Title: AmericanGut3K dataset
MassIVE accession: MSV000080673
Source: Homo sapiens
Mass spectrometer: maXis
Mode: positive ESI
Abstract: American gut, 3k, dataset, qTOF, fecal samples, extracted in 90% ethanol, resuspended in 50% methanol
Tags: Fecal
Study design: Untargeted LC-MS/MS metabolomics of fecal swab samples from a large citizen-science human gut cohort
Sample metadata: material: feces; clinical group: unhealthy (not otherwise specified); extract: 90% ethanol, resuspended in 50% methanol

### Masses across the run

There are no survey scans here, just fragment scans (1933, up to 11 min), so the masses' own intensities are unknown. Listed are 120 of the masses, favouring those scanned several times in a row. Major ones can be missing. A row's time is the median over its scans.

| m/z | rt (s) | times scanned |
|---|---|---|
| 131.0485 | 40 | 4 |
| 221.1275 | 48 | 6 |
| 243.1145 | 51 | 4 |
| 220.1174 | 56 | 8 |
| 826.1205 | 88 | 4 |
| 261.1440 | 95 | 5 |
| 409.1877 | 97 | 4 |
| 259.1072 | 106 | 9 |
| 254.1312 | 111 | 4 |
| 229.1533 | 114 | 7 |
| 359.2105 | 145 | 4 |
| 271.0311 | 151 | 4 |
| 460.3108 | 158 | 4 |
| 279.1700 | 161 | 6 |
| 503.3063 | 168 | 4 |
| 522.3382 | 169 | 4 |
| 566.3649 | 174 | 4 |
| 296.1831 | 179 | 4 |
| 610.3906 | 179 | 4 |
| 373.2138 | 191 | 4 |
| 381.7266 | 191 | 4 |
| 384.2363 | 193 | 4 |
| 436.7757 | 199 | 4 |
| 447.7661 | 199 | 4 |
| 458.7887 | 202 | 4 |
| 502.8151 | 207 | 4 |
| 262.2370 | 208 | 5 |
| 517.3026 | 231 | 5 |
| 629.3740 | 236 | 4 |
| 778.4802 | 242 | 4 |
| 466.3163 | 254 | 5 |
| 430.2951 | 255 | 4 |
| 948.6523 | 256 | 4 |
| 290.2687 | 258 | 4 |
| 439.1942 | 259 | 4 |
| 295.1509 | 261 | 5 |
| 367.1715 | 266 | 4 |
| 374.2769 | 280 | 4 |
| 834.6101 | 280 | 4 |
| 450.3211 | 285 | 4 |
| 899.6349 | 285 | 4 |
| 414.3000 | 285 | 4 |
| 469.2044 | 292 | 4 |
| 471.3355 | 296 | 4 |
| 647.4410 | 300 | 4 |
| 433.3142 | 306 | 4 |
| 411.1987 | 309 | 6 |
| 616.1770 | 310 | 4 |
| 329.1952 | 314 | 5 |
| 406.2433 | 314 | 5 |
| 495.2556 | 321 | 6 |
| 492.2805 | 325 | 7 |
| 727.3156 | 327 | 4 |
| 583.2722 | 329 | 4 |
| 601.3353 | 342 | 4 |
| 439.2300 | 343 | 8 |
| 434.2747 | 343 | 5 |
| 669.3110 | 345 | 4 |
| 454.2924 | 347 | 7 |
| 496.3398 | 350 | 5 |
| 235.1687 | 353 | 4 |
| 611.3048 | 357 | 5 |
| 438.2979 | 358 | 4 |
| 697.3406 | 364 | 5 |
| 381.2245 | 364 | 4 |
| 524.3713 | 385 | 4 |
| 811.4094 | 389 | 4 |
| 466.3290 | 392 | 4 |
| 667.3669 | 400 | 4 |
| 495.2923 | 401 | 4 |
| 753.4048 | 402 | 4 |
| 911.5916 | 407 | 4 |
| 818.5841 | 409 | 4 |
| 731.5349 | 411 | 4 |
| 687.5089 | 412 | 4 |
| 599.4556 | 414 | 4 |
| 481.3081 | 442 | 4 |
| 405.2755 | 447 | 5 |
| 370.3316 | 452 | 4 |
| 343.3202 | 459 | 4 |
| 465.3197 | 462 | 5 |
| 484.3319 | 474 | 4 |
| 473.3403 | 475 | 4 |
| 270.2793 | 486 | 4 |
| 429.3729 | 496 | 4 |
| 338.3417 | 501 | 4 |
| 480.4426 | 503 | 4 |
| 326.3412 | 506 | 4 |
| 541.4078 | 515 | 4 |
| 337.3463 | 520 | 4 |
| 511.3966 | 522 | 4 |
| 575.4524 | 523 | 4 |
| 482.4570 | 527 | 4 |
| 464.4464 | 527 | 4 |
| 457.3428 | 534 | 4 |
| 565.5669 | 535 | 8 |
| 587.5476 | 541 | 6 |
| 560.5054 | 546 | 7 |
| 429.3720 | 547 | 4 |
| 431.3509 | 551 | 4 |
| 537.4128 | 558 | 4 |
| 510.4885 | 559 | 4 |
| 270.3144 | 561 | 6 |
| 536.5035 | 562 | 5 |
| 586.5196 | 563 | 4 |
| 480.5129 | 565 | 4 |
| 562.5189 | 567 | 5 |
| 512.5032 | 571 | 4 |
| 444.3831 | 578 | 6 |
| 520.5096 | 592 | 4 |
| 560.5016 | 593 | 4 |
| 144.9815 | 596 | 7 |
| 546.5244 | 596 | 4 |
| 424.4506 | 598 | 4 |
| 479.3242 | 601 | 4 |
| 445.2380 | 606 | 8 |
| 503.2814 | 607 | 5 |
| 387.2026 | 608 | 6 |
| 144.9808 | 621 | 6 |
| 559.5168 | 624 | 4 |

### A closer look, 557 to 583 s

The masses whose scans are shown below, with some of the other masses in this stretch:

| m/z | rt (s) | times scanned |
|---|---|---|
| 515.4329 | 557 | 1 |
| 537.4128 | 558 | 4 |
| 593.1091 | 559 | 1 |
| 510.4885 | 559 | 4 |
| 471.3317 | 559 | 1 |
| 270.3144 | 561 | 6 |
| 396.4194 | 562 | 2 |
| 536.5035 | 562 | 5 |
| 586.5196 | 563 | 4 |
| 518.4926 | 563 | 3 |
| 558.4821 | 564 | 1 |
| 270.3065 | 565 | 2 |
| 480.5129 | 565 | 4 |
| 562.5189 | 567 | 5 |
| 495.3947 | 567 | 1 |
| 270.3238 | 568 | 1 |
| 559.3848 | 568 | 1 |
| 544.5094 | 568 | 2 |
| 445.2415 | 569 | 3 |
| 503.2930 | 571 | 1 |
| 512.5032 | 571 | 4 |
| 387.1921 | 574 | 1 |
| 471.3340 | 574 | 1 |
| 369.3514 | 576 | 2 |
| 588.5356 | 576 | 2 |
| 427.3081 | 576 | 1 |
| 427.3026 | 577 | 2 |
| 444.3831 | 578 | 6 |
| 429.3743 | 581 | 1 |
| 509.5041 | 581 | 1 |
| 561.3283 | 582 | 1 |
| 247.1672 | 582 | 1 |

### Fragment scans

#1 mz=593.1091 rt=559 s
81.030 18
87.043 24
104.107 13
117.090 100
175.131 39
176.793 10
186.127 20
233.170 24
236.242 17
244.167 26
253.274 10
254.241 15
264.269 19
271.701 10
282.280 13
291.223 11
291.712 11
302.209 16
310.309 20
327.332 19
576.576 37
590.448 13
Fragments with one fitting formula: 104.107 C5H14NO+, 87.043 C4H7O2+.

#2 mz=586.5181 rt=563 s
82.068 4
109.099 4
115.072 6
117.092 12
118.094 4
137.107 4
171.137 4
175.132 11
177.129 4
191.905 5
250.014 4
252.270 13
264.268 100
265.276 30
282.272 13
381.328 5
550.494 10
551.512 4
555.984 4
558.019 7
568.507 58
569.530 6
Ion C38H68NO3+, likely [M+H]+ of C38H67NO3; structure open. Class: Sphingolipids.
Peak assignments: 568.507 C38H66NO2+ loss of H2O; 550.494 C38H64NO+ loss of 2 H2O; 264.268 C18H34N+; 175.132 C9H19O3+; 171.137 C10H19O2+

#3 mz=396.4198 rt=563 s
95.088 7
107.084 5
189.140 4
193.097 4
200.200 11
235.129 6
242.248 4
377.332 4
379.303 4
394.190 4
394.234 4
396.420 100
Best ion formula, uncertain: C26H54NO+.

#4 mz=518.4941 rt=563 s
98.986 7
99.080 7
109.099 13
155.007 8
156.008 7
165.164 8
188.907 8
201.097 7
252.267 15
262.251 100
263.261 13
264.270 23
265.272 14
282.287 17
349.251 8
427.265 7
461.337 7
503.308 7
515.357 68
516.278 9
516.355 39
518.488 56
Likely the lipid Cer 34:2;O2 (C34H65NO3, [M+H-H2O]+).

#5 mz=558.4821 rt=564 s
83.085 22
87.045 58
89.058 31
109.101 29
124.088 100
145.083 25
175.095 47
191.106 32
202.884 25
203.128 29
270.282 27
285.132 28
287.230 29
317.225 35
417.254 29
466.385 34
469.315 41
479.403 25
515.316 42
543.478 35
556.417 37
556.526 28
Fragments with one fitting formula: 109.101 C8H13+, 83.085 C6H11+.

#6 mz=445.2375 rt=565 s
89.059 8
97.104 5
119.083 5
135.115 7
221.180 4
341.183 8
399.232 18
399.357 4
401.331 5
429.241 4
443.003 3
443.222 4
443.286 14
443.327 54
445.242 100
Losses from the precursor: CH2O2 to 399.232. Fragments with one fitting formula: 89.059 C4H9O2+.

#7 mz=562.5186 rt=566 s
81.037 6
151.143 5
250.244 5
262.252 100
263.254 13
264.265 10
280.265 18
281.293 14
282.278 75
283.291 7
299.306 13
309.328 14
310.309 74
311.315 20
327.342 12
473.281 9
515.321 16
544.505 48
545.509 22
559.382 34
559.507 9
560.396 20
A weak lead: Cer 36:3;O2, C36H67NO3, [M+H]+.
Peak assignments: 544.505 C36H66NO2+ loss of H2O; 310.309 C20H40NO+; 282.278 C18H36NO+; 262.252 C18H32N+

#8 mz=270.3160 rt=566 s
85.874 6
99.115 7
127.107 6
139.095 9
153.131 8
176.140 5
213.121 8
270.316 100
Best ion formula, uncertain: C18H40N+.

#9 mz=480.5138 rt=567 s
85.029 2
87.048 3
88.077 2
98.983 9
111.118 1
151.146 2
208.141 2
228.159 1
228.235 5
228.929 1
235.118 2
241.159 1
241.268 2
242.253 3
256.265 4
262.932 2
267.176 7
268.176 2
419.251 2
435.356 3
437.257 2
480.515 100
Best ion formula, uncertain: C32H66NO+. This scan alone may not settle the call.

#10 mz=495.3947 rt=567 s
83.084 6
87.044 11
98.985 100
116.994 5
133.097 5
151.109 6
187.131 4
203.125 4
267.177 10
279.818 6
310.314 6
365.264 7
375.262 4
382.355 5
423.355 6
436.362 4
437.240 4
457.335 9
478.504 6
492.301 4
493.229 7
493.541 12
Fragments with one fitting formula: 133.097 C5H13N2O2+, 87.044 C4H7O2+.

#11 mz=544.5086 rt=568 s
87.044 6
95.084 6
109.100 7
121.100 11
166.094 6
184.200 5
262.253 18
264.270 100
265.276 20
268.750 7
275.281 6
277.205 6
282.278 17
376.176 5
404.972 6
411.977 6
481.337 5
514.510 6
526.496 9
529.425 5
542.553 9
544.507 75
Appears at about the same time as scan 7, and the two masses fit one molecule, C36H67NO3, as [M+H]+ there and [M+H-H2O]+ here. That would make the ion C36H66NO2+.

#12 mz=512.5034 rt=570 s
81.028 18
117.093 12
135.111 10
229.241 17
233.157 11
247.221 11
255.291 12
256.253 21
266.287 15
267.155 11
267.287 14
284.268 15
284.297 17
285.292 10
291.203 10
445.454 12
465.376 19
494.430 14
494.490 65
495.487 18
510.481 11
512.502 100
A weak lead: Cer 32:0;O2, C32H65NO3, [M+H]+.

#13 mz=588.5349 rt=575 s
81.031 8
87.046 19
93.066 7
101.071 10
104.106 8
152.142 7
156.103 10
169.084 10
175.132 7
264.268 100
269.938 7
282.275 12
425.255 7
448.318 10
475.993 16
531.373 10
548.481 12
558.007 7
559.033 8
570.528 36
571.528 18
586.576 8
Likely the lipid Cer 38:4;O2 (C38H69NO3, [M+H]+).
Peak assignments: 571.528 C38H69NO2+•; 264.268 C18H34N+; 175.132 C9H19O3+; 152.142 C10H18N+; 104.106 C5H14NO+

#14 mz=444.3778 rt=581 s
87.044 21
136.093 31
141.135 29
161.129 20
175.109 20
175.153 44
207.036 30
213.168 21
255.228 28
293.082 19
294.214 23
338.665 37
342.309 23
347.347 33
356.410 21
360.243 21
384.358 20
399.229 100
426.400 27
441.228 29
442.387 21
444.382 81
Losses from the precursor: C2H4O2 to 384.358. Fragments with one fitting formula: 87.044 C4H7O2+.

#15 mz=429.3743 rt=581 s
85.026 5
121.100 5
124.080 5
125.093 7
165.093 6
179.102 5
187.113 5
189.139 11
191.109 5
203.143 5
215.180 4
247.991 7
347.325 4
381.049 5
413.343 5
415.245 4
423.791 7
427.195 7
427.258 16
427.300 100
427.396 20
Composition C29H49O2+; not identified further. This scan alone may not settle the call. Some main peaks are unassigned, so the spectrum may be mixed.

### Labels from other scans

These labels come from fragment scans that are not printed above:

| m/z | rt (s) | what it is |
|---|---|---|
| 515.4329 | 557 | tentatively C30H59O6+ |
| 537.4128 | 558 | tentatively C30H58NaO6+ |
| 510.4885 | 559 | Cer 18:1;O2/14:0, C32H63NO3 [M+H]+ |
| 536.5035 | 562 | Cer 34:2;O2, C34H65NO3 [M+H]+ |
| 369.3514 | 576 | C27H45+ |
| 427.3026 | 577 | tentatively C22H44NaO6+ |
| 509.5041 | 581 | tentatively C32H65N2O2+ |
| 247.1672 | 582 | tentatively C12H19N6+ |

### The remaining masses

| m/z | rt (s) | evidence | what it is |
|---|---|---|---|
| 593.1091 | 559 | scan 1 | no label |
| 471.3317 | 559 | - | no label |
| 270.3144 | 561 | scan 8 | tentatively C18H40N+ |
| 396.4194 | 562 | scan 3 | tentatively C26H54NO+ |
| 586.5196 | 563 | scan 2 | probably C38H67NO3 [M+H]+ |
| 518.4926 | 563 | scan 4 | likely Cer 34:2;O2, C34H65NO3 [M+H-H2O]+ |
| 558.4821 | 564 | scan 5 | no label |
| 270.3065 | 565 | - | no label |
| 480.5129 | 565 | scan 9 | tentatively C32H66NO+ |
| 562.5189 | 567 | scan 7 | tentatively Cer 36:3;O2, C36H67NO3 [M+H]+ |
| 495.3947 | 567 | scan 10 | no label |
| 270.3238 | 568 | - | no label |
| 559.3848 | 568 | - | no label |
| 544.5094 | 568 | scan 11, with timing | probably [M+H-H2O]+ of the molecule that gives 562.5189 (tentatively Cer 36:3;O2) |
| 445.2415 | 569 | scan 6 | no label |
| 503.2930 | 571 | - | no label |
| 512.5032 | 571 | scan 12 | tentatively Cer 32:0;O2, C32H65NO3 [M+H]+ |
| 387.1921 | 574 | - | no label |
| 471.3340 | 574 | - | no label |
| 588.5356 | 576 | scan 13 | likely Cer 38:4;O2, C38H69NO3 [M+H]+ |
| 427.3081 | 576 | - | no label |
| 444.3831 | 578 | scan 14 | no label |
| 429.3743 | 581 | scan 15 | probably C29H49O2+ (the spectrum may be mixed) |
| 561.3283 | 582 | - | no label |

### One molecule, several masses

- At 567 s, 2 masses probably come from one molecule, tentatively Cer 36:3;O2 (C36H67NO3): 562.5189 [M+H]+ and 544.5094 [M+H-H2O]+.